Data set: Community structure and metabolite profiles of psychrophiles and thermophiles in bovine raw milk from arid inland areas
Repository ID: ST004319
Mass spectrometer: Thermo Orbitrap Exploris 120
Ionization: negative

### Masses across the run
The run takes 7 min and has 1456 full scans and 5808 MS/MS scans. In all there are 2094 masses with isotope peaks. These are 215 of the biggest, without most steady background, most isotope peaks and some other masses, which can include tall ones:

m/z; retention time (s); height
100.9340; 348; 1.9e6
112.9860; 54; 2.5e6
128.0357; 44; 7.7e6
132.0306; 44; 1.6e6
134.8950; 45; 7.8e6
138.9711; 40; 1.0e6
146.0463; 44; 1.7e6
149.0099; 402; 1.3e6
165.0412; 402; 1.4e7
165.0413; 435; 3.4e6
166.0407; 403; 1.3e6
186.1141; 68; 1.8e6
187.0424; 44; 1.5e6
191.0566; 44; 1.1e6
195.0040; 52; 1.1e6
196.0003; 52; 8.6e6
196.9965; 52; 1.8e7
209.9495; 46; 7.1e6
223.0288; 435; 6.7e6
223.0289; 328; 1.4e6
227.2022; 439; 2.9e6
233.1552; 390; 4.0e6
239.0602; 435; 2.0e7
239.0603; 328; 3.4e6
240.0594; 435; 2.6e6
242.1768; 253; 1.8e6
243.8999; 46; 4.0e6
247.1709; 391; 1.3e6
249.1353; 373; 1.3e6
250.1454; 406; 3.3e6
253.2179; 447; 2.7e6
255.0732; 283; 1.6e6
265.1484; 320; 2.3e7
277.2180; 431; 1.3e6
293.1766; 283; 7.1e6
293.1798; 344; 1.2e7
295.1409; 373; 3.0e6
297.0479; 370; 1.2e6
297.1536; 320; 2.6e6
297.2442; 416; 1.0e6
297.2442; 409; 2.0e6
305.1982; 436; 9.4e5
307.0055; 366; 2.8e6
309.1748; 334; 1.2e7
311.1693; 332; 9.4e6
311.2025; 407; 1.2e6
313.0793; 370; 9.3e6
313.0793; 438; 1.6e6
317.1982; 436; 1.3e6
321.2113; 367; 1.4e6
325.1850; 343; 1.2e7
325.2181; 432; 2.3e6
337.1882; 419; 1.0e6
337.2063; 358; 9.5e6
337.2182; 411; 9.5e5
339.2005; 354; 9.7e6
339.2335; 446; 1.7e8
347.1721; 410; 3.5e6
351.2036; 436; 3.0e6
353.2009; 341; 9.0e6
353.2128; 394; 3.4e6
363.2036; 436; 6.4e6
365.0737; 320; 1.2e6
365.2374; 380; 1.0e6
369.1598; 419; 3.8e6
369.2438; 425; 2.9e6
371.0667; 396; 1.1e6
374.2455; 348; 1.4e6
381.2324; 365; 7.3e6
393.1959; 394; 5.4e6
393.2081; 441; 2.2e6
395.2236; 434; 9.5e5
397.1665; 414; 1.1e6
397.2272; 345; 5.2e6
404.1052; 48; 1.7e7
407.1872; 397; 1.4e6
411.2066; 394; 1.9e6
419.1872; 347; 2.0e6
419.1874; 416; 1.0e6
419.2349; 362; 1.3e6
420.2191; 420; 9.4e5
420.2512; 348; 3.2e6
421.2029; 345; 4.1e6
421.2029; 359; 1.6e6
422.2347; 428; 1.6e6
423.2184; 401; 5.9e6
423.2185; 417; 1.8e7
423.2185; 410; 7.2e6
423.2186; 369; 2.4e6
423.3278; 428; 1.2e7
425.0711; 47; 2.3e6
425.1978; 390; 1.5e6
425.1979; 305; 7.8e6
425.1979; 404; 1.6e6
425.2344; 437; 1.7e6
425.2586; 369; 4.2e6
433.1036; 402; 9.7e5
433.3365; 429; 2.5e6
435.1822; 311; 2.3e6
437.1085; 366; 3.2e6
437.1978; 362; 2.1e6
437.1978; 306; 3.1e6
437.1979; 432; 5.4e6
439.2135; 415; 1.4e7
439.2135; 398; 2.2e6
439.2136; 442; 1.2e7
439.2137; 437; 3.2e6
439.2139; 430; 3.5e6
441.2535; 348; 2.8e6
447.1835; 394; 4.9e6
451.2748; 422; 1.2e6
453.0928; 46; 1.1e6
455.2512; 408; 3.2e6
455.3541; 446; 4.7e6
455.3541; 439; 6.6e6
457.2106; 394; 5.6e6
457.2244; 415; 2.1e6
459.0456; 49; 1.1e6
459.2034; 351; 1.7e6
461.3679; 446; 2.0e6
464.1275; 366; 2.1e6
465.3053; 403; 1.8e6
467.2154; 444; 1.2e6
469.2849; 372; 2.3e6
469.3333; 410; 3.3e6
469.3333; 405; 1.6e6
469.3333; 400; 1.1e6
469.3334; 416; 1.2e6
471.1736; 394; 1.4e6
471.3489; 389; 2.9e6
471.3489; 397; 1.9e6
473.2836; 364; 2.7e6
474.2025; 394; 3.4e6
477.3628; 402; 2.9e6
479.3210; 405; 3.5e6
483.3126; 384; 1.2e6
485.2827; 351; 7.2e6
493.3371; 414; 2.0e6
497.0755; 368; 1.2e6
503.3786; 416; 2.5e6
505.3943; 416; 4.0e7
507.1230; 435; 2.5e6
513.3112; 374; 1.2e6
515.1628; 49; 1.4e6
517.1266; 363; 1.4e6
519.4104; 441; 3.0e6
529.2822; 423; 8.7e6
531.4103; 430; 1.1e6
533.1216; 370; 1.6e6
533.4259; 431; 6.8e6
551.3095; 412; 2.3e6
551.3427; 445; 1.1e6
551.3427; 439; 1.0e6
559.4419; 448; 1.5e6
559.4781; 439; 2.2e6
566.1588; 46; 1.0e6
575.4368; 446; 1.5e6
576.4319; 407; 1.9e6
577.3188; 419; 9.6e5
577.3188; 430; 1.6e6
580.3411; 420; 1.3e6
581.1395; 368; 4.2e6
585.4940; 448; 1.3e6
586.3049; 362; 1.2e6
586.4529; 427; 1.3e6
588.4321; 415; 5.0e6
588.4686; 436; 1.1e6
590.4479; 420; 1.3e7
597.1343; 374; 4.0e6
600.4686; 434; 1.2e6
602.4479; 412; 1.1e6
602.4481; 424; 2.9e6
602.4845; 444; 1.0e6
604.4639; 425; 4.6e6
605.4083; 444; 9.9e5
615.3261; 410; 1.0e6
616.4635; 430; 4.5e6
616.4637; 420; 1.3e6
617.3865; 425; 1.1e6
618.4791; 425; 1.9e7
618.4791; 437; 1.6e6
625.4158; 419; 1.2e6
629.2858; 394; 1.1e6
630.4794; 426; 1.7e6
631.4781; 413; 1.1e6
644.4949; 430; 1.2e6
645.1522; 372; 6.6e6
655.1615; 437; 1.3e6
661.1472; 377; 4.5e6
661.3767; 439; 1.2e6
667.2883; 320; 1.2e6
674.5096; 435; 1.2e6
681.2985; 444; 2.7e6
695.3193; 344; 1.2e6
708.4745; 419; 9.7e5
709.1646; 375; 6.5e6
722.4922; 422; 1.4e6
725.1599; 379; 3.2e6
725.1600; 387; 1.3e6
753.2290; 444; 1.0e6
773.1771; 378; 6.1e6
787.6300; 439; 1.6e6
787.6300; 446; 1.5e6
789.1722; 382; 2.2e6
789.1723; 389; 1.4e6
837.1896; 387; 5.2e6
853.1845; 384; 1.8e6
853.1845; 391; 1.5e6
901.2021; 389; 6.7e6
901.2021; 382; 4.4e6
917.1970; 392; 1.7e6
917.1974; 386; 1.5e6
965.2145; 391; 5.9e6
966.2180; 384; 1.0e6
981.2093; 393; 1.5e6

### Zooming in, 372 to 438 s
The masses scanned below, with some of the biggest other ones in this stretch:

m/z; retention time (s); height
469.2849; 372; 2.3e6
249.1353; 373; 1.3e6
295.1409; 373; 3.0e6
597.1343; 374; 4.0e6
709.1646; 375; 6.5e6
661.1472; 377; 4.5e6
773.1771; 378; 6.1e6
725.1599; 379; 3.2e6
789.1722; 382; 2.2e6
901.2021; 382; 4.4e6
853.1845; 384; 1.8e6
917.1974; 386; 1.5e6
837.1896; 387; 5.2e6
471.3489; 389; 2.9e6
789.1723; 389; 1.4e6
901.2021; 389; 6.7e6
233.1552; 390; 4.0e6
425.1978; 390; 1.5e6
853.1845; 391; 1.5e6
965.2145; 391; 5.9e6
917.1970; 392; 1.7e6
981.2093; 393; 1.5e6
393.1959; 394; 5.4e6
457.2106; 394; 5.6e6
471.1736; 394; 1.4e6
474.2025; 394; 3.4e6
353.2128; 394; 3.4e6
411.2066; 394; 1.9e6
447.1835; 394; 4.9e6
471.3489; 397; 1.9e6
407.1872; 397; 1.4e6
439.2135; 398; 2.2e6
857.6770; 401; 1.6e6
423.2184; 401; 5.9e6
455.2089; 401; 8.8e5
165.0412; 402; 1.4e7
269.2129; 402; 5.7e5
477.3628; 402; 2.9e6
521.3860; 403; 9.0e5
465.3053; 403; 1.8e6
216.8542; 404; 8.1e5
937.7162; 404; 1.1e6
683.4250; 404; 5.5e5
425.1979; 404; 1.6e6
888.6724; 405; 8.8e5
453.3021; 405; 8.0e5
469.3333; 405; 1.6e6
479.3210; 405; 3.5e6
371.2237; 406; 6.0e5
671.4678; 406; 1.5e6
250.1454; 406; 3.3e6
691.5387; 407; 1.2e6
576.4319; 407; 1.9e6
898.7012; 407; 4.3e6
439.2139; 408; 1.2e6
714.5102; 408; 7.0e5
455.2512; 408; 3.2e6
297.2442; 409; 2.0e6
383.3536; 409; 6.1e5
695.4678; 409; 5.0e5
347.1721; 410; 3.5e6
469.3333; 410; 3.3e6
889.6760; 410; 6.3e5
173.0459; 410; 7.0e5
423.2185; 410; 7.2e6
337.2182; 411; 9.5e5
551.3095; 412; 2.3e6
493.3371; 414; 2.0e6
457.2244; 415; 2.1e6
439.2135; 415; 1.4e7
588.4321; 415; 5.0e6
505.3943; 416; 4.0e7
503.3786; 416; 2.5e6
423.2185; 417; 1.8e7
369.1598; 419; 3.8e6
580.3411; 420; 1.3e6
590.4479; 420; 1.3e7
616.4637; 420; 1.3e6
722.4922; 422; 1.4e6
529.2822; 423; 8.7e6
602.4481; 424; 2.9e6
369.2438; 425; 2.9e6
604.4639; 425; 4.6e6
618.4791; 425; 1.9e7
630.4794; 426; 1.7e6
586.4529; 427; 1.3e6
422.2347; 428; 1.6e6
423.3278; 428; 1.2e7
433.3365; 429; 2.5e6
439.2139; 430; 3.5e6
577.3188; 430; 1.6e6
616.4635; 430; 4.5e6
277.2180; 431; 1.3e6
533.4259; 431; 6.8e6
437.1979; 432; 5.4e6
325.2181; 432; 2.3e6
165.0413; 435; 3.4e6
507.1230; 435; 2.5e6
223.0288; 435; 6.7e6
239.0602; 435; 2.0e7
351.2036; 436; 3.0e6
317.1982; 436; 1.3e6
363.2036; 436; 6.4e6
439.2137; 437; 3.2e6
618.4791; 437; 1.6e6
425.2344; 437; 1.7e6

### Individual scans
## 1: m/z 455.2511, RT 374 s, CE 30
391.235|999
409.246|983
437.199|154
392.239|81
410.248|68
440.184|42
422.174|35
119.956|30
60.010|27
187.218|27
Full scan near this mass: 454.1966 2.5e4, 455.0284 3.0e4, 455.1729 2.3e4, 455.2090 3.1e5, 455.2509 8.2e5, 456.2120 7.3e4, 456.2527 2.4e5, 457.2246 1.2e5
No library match. Tentative formulas, best first: C23H40N2O3PS-, score 0.11. Losses from the precursor: CH2O2 to 409.246, CH2O2 + H2O to 391.235.

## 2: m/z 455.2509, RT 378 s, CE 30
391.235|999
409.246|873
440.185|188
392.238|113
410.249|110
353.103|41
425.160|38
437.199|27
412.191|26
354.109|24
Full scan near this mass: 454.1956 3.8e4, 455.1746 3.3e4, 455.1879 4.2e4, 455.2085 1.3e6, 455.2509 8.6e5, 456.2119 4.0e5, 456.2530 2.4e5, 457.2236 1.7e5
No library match. Tentative formulas, best first: C20H39O11-, score 0.84. Assuming C20H39O11-: assigned product ions: 409.246 C19H37O9-, 391.235 C19H35O8-. Losses from the precursor: CH2O2 to 409.246, CH2O2 + H2O to 391.235. The spectrum may be mixed.

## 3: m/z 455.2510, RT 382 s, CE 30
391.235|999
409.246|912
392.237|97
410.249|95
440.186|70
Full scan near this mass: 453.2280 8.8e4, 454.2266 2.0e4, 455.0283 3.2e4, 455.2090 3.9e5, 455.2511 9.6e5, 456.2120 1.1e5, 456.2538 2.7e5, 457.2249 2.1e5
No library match. Tentative formulas, best first: C20H39O11-, score 0.87. Assuming C20H39O11-: assigned product ions: 409.246 C19H37O9-, 391.235 C19H35O8-. Losses from the precursor: CH2O2 to 409.246, CH2O2 + H2O to 391.235.

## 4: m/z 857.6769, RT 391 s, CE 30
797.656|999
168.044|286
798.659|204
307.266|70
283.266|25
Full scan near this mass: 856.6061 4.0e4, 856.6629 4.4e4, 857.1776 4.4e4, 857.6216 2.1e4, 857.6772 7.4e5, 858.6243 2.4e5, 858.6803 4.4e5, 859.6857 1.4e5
Lipid: SM 42:2;O2 (C47H93N2O6P, [M+HCOO]-). Sum composition; the individual chains are not resolved.
Peak formulas, by exact mass: 168.044 = C4H11NO4P-; 307.266 = C20H35O2-; 797.656 = C46H90N2O6P- (loss of C2H4O2)

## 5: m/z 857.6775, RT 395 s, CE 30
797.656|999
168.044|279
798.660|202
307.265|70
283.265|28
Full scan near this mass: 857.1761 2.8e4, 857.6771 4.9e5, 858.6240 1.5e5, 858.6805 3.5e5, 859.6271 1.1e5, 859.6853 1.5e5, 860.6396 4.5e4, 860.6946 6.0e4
[M+HCOO]- of SM 42:2;O2, C47H93N2O6P (rule-based lipid annotation).
Peak formulas, by exact mass: 168.044 = C4H11NO4P-; 307.265 = C20H35O2-; 797.656 = C46H90N2O6P- (loss of C2H4O2)

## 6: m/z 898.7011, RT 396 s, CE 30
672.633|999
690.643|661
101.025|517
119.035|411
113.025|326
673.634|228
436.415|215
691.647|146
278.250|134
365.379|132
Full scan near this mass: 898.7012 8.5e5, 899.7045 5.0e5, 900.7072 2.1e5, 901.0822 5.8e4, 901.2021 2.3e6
Ion formula C51H96NO11-; adduct and structure open. Class: Sphingolipids.
Peak formulas, by exact mass: 101.025 = C4H5O3-; 113.025 = C5H5O3-; 119.035 = C4H7O4-; 278.250 = C18H32NO-; 365.379 = C25H49O-; 672.633 = C44H82NO3-; 690.643 = C44H84NO4-

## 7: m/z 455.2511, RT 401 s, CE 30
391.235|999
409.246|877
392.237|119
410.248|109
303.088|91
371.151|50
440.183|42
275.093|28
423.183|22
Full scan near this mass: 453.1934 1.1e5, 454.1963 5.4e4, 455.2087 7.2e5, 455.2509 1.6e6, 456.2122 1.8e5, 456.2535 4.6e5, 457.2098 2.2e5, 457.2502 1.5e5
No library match. Tentative formulas, best first: C20H39O11-, score 0.79. Assuming C20H39O11-: fragment formulas: 409.246 C19H37O9-, 391.235 C19H35O8-. Losses from the precursor: CH2O2 to 409.246, CH2O2 + H2O to 391.235.

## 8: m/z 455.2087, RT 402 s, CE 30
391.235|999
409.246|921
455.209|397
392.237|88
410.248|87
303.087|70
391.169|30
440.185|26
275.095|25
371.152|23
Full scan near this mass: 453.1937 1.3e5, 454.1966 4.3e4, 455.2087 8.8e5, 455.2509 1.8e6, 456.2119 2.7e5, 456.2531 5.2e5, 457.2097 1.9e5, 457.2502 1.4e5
Tentative composition C26H31O7-. Another ion of the same compound would help confirm this. Much of the strong signal is not assigned to this ion. The spectrum may be mixed.

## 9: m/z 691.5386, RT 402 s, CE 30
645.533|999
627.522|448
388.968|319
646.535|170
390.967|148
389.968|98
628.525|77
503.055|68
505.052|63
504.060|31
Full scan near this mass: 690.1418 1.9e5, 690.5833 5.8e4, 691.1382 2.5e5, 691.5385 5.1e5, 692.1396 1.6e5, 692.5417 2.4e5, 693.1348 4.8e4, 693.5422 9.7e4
Likely inorganic or metal-containing ion.

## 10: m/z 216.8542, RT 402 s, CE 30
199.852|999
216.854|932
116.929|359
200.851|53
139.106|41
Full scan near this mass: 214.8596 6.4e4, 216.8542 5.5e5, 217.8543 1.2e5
Likely inorganic or metal-containing ion.

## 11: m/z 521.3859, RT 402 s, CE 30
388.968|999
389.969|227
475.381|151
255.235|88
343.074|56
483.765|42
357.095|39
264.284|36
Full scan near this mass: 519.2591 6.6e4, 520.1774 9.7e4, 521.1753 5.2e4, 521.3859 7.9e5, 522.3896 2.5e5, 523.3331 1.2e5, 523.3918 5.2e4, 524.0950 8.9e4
Tentative composition C31H53O6-. Much of the strong signal is not assigned to this ion.

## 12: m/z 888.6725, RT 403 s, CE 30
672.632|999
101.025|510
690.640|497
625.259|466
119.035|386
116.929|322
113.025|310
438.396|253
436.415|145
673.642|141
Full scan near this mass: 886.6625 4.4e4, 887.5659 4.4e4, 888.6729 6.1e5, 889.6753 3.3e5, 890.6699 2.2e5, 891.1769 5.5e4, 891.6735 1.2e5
C50H95ClNO9-; most likely C50H95NO9 as [M+Cl]-. No structure assigned.
Peak formulas, by exact mass: 101.025 = C4H5O3-; 113.025 = C5H5O3-; 119.035 = C4H7O4-; 436.415 = C28H54NO2-; 438.396 = C27H52NO3-; 672.632 = C44H82NO3-; 673.642 = C46H86Cl-; 690.640 = C44H84NO4- (loss of C6H11ClO5)

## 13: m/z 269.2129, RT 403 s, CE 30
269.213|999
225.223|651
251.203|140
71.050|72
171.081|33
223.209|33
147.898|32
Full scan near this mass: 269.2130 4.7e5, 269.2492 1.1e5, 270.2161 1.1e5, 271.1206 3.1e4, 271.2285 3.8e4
Ion formula C16H29O3-; adduct and structure open. Class: Fatty Acyls.
Peak formulas, by exact mass: 71.050 = C4H7O- (loss of C12H22O2); 225.223 = C15H29O- (loss of CO2); 251.203 = C16H27O2- (loss of H2O); 269.213 = C16H29O3- (precursor)

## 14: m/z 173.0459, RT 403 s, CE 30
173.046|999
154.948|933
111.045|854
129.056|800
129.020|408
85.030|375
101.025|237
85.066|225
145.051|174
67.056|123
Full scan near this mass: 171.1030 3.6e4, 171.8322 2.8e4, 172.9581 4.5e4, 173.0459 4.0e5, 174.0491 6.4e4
C7H9O5-; most likely C7H10O5 as [M-H]-. No structure assigned.
Peak formulas, by exact mass: 67.056 = C5H7- (loss of C2H2O5); 85.030 = C4H5O2- (loss of C3H4O3); 85.066 = C5H9O- (loss of C2O4); 101.025 = C4H5O3- (loss of C3H4O2); 111.045 = C6H7O2- (loss of CH2O3); 129.020 = C5H5O4- (loss of C2H4O); 129.056 = C6H9O3- (loss of CO2); 145.051 = C6H9O4- (loss of CO); 173.046 = C7H9O5- (precursor)
Ranked candidates for C7H10O5 [M-H]-: 2-Oxoheptanedioic acid, O=C(O)CCCCC(=O)C(=O)O (0.30); C=C(C(=O)O)C(O)CCC(=O)O (in silico) (0.05); 2-(2-oxoethyl)pentanedioic acid, O=CCC(CCC(=O)O)C(=O)O (0.04); O=C(O)CCC1OC(=O)CC1O (in silico) (0.03); other (0.58)

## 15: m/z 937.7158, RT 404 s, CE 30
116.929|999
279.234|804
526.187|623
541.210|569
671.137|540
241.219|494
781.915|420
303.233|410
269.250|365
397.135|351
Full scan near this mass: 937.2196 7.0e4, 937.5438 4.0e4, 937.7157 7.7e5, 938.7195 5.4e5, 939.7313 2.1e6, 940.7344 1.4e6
Tentative composition C58H97O9-. Much of the strong signal is not assigned to this ion.

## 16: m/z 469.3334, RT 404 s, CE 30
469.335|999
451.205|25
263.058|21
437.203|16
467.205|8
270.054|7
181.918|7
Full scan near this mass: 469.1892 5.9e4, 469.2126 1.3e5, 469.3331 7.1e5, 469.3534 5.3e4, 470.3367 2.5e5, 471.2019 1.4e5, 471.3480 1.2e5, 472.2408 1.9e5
Tentative composition C30H45O4-.

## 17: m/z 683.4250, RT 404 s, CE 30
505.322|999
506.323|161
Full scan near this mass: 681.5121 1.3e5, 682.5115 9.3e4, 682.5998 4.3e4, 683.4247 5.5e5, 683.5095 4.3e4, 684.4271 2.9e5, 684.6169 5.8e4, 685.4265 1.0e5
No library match. Tentative formulas, best first: C34H59N4O10-, score 0.24.

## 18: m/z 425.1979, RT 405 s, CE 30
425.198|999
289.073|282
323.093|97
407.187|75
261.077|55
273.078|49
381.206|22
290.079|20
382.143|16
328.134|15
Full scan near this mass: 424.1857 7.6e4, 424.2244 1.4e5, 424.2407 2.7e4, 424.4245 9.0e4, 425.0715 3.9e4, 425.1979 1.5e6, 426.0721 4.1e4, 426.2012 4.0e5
C25H29O6-; most likely C25H30O6 as [M-H]-. No structure assigned.
Peak formulas, by exact mass: 261.077 = C14H13O5- (loss of C11H16O); 273.078 = C15H13O5- (loss of C10H16O); 289.073 = C15H13O6- (loss of C10H16); 323.093 = C19H15O5- (loss of C6H14O); 381.206 = C24H29O4- (loss of CO2); 407.187 = C25H27O5- (loss of H2O); 425.198 = C25H29O6- (precursor)

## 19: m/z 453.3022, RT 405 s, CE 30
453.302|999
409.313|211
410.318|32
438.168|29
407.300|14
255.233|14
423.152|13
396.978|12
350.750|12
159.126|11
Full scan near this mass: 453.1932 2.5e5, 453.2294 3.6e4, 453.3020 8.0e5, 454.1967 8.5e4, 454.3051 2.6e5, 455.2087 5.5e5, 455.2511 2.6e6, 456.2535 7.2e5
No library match. Tentative formulas, best first: C29H41O4-, score 0.65. Assuming C29H41O4-: fragment formulas: 409.313 C28H41O2-, 255.233 C16H31O2-. Losses from the precursor: CO2 to 409.313.

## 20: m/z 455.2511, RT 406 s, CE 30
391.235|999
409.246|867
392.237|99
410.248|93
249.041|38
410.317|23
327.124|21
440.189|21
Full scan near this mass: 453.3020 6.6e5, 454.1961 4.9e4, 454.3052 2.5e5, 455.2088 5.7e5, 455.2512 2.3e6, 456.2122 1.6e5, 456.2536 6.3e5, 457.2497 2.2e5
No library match. Tentative formulas, best first: C21H35N4O7-, score 0.12. Losses from the precursor: CH2O2 to 409.246, CH2O2 + H2O to 391.235.

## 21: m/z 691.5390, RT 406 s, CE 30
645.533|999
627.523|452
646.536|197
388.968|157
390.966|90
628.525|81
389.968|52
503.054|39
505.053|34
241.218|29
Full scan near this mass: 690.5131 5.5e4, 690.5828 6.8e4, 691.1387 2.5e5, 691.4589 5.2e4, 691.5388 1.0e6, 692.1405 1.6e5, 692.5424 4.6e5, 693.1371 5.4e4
Likely inorganic or metal-containing ion.

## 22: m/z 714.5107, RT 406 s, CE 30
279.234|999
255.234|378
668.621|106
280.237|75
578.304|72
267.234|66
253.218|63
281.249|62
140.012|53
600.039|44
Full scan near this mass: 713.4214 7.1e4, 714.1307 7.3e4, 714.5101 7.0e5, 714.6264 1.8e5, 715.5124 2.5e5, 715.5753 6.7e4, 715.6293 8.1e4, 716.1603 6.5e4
The fragments point to phosphatidylethanolamine: PE 16:0_18:2, C39H74NO8P, [M-H]-. Double-bond positions are not determined.
Peak formulas, by exact mass: 140.012 = C2H7NO4P-; 253.218 = C16H29O2-; 255.234 = C16H31O2-; 267.234 = C17H31O2-; 279.234 = C18H31O2-; 281.249 = C18H33O2-

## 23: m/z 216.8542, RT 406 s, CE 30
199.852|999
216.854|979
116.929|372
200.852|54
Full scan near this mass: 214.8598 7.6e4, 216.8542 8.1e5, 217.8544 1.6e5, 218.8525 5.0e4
Likely inorganic or metal-containing ion.

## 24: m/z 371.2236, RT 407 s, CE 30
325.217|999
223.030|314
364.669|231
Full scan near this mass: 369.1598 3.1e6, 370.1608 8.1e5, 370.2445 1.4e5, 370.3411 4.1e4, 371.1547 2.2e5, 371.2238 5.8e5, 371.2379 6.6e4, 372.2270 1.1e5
Ion formula C23H31O4-; adduct and structure open.
Peak formulas, by exact mass: 325.217 = C22H29O2- (loss of CH2O2)

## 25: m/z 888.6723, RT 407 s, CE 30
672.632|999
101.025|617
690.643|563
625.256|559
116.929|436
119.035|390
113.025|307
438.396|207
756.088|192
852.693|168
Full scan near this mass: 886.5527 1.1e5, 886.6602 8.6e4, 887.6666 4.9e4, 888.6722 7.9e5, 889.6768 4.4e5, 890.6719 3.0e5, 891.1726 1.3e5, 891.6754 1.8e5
C50H95ClNO9-; most likely C50H95NO9 as [M+Cl]-. No structure assigned.
Peak formulas, by exact mass: 101.025 = C4H5O3-; 113.025 = C5H5O3-; 119.035 = C4H7O4-; 438.396 = C27H52NO3-; 672.632 = C44H82NO3-; 690.643 = C44H84NO4- (loss of C6H11ClO5); 852.693 = C50H94NO9- (loss of HCl)

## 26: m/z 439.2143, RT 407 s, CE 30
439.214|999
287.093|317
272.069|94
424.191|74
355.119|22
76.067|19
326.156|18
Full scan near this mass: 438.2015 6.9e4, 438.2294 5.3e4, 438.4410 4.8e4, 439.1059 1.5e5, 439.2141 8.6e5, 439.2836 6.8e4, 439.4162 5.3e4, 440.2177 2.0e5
C26H31O6-; most likely C26H32O6 as [M-H]-. No structure assigned.
Peak formulas, by exact mass: 272.069 = C15H12O5-•; 287.093 = C16H15O5- (loss of C10H16O); 355.119 = C20H19O6- (loss of C6H12); 424.191 = C25H28O6-•; 439.214 = C26H31O6- (precursor)

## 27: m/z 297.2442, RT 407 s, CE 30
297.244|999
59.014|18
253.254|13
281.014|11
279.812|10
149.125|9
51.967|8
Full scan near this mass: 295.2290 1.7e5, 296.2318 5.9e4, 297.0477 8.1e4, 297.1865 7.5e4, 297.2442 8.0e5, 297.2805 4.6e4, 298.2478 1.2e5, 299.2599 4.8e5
Tentative composition C18H33O3-.

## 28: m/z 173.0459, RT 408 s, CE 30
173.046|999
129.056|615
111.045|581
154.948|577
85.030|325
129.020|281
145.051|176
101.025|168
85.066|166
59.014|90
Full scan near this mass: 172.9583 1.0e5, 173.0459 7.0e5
C7H9O5-; most likely C7H10O5 as [M-H]-. No structure assigned.
Peak formulas, by exact mass: 59.014 = C2H3O2- (loss of C5H6O3); 85.030 = C4H5O2- (loss of C3H4O3); 85.066 = C5H9O- (loss of C2O4); 101.025 = C4H5O3- (loss of C3H4O2); 111.045 = C6H7O2- (loss of CH2O3); 129.020 = C5H5O4- (loss of C2H4O); 129.056 = C6H9O3- (loss of CO2); 145.051 = C6H9O4- (loss of CO); 173.046 = C7H9O5- (precursor)
Ranked candidates for C7H10O5 [M-H]-: 2-Oxoheptanedioic acid, O=C(O)CCCCC(=O)C(=O)O (0.30); C=C(C(=O)O)C(O)CCC(=O)O (in silico) (0.05); 2-(2-oxoethyl)pentanedioic acid, O=CCC(CCC(=O)O)C(=O)O (0.04); O=C(O)CCC1OC(=O)CC1O (in silico) (0.03); other (0.58)

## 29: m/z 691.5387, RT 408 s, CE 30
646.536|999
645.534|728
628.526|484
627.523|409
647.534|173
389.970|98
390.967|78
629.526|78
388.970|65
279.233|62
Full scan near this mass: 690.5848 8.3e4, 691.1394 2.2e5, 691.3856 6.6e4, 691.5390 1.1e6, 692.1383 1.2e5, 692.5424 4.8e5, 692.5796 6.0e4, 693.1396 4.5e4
Likely inorganic or metal-containing ion. This scan alone may not settle the call.

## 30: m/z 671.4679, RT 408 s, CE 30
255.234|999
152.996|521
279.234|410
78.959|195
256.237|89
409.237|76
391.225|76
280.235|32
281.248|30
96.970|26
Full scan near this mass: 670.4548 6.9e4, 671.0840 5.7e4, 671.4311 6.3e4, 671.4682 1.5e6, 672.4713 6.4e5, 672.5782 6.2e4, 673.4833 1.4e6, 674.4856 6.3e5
[M-H]- of PA 16:0_18:2, C37H69O8P (rule-based lipid annotation). Double-bond positions are not determined.
Peak formulas, by exact mass: 78.959 = O3P-; 152.996 = C3H6O5P-; 255.234 = C16H31O2-; 279.234 = C18H31O2-; 391.225 = C19H36O6P-; 409.237 = C19H38O7P-

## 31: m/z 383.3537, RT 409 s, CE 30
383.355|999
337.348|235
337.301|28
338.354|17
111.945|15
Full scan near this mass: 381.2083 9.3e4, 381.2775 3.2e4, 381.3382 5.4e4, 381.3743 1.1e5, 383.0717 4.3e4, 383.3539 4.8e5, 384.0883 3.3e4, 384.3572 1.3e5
Ion formula C24H47O3-; adduct and structure open. Class: Fatty Acyls.
Peak formulas, by exact mass: 337.348 = C23H45O- (loss of CH2O2); 383.355 = C24H47O3- (precursor)

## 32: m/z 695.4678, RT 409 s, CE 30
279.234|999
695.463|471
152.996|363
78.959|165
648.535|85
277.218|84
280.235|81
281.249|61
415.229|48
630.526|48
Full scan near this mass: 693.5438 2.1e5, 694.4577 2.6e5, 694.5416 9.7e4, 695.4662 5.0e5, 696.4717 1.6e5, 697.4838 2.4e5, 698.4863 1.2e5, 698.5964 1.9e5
The fragments point to phosphatidic acid: PA 18:2_18:2, C39H69O8P, [M-H]-. Chain lengths come from the fragments; sn-positions and double-bond positions are open.
Peak formulas, by exact mass: 78.959 = O3P-; 152.996 = C3H6O5P-; 277.218 = C18H29O2-; 279.234 = C18H31O2-; 281.249 = C18H33O2-; 695.463 = C39H68O8P- (precursor)

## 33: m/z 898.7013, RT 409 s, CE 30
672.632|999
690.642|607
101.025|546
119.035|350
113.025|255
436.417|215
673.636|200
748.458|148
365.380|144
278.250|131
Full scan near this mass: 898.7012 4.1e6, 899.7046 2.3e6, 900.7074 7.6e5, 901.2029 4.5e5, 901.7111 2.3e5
Ion formula C51H96NO11-; adduct and structure open.
Peak formulas, by exact mass: 101.025 = C4H5O3-; 113.025 = C5H5O3-; 119.035 = C4H7O4-; 278.250 = C18H32NO-; 365.380 = C25H49O-; 436.417 = C28H54NO2-; 672.632 = C44H82NO3-; 690.642 = C44H84NO4-

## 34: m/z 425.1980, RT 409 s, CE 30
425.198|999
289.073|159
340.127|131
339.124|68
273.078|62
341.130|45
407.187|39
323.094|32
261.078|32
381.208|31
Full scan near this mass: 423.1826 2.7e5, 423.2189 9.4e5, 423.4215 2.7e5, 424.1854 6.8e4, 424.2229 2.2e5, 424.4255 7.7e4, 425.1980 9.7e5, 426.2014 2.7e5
C25H29O6-; most likely C25H30O6 as [M-H]-. No structure assigned.
Peak formulas, by exact mass: 261.078 = C14H13O5- (loss of C11H16O); 273.078 = C15H13O5- (loss of C10H16O); 289.073 = C15H13O6- (loss of C10H16); 323.094 = C19H15O5- (loss of C6H14O); 339.124 = C20H19O5- (loss of C5H10O); 381.208 = C24H29O4- (loss of CO2); 407.187 = C25H27O5- (loss of H2O); 425.198 = C25H29O6- (precursor)

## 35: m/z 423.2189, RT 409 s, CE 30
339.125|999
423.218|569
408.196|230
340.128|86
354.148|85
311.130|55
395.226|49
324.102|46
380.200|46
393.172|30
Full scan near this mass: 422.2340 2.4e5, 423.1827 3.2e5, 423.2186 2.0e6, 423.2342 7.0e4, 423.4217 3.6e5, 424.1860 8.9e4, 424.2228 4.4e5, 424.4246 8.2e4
C26H31O5-; most likely C26H32O5 as [M-H]-. No structure assigned.
Peak formulas, by exact mass: 311.130 = C19H19O4- (loss of C7H12O); 339.125 = C20H19O5- (loss of C6H12); 408.196 = C25H28O5-•; 423.218 = C26H31O5- (precursor)

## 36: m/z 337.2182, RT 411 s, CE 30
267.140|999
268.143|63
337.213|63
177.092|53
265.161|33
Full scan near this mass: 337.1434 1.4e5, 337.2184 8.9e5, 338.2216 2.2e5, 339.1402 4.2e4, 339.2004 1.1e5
C23H29O2-; most likely C23H30O2 as [M-H]-. No structure assigned.
Peak formulas, by exact mass: 177.092 = C11H13O2- (loss of C12H16); 267.140 = C18H19O2- (loss of C5H10)

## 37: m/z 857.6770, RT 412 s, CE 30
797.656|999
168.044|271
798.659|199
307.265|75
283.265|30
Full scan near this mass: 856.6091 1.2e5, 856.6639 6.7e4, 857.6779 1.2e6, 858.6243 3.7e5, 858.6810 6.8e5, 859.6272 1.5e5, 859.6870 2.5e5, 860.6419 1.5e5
Fragments are those of a sphingomyelin. Mass fits SM 42:2;O2, C47H93N2O6P, as [M+HCOO]-.
Peak formulas, by exact mass: 168.044 = C4H11NO4P-; 307.265 = C20H35O2-; 797.656 = C46H90N2O6P- (loss of C2H4O2)

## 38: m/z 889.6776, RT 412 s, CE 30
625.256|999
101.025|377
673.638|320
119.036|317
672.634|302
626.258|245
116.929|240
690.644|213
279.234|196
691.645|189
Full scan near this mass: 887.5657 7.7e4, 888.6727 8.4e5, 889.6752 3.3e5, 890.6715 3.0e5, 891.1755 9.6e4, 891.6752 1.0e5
Tentative composition C50H95ClNO9-. What was isolated is the M+1 isotope of that ion.

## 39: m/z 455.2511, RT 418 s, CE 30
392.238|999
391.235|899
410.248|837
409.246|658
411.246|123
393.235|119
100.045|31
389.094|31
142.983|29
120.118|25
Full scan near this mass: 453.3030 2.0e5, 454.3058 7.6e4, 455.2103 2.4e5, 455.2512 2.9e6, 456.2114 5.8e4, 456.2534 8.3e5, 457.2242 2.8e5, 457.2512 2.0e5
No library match. Formula: undetermined. Losses from the precursor: CH2O2 to 409.246, CH2O2 + H2O to 391.235.

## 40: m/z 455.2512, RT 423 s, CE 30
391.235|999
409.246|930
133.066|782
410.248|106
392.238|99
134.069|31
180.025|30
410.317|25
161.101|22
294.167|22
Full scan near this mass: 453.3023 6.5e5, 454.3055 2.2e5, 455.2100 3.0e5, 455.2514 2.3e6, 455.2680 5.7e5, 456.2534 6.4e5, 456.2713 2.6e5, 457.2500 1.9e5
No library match. Tentative formulas, best first: C23H40N2O3PS-, score 0.15. Losses from the precursor: CH2O2 to 409.246, CH2O2 + H2O to 391.235.

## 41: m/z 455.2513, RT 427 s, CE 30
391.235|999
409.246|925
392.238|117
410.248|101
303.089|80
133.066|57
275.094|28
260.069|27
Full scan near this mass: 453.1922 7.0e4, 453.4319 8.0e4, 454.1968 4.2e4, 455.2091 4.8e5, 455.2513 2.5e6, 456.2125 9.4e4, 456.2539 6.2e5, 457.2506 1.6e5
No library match. Formula: undetermined. Losses from the precursor: CH2O2 to 409.246, CH2O2 + H2O to 391.235.

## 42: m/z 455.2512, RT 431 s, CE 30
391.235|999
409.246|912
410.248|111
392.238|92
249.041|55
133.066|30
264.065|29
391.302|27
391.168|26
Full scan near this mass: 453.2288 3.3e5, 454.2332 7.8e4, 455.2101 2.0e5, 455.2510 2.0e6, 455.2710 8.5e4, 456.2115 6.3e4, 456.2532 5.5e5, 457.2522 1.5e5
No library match. Formula: undetermined. Losses from the precursor: CH2O2 to 409.246, CH2O2 + H2O to 391.235.

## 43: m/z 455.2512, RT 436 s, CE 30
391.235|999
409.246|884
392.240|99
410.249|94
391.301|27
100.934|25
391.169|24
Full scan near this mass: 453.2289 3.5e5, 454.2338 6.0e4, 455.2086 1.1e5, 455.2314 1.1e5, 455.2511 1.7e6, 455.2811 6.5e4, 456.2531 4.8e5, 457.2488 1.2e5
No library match. Formula: undetermined. Losses from the precursor: CH2O2 to 409.246, CH2O2 + H2O to 391.235.

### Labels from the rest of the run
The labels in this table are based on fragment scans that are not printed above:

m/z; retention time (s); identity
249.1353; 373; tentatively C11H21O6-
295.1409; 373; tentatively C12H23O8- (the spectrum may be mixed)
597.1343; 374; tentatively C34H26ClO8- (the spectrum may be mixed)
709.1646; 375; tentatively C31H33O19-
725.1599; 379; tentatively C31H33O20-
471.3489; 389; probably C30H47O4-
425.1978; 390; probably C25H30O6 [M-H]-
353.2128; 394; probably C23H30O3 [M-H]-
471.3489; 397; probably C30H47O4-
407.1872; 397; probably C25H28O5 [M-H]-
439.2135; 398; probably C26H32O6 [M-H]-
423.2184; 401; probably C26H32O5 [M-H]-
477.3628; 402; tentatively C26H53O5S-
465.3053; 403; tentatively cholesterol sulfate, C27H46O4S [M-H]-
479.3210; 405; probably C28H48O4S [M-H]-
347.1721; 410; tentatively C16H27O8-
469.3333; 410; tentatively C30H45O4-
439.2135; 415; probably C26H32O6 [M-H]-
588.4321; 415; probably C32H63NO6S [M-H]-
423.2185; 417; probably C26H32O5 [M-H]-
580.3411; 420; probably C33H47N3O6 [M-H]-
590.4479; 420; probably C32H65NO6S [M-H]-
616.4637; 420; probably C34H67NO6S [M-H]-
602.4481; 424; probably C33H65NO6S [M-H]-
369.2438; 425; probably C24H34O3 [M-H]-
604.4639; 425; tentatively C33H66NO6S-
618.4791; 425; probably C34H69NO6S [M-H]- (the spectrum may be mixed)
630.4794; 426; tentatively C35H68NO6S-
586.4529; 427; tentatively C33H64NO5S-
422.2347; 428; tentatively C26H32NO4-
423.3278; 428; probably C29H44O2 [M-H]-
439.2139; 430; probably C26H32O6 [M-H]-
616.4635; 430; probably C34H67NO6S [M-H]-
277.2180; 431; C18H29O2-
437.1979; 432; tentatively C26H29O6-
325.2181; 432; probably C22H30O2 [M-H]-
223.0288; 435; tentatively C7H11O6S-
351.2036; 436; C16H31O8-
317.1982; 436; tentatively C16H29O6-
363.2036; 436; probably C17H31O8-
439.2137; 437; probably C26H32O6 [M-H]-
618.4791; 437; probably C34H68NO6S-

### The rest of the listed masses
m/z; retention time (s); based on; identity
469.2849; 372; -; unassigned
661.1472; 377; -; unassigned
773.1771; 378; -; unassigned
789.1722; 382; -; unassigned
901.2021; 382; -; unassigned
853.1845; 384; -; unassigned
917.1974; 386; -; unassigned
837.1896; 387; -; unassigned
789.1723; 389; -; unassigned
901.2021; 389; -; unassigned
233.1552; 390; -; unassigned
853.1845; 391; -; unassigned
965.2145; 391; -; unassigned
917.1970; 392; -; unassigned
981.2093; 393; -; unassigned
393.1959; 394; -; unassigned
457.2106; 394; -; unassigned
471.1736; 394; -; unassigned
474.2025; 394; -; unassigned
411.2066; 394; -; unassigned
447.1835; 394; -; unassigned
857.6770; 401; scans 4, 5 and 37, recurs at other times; SM 42:2;O2, C47H93N2O6P [M+HCOO]- (perhaps background, or a peak's tail)
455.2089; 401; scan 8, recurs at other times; tentatively C26H31O7- (the spectrum may be mixed) (perhaps background, or a peak's tail)
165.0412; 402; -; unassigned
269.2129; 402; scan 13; C16H29O3-
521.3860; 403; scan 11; tentatively C31H53O6- (the spectrum may be mixed)
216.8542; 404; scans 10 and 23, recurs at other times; probably an inorganic or metal-containing ion (perhaps background, or a peak's tail)
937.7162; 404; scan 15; tentatively C58H97O9- (the spectrum may be mixed)
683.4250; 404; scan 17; unassigned
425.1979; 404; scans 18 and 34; probably C25H30O6 [M-H]-
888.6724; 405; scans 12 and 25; probably C50H95NO9 [M+Cl]-
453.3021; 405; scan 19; unassigned
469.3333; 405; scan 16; tentatively C30H45O4-
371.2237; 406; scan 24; C23H31O4-
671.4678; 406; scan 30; PA 16:0_18:2, C37H69O8P [M-H]-
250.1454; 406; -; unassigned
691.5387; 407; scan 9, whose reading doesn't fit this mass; unassigned
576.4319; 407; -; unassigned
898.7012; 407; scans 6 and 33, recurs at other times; C51H96NO11- (perhaps background, or a peak's tail)
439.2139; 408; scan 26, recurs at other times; probably C26H32O6 [M-H]- (perhaps background, or a peak's tail)
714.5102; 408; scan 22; PE 16:0_18:2, C39H74NO8P [M-H]-
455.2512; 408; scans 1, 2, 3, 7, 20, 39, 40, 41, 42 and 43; unassigned
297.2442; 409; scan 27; tentatively C18H33O3-
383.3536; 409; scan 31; C24H47O3-
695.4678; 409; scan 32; PA 18:2_18:2, C39H69O8P [M-H]-
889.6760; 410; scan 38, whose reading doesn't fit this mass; unassigned
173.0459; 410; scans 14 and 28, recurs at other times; probably C7H10O5 [M-H]- (perhaps background, or a peak's tail)
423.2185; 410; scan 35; probably C26H32O5 [M-H]-
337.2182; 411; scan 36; probably C23H30O2 [M-H]-
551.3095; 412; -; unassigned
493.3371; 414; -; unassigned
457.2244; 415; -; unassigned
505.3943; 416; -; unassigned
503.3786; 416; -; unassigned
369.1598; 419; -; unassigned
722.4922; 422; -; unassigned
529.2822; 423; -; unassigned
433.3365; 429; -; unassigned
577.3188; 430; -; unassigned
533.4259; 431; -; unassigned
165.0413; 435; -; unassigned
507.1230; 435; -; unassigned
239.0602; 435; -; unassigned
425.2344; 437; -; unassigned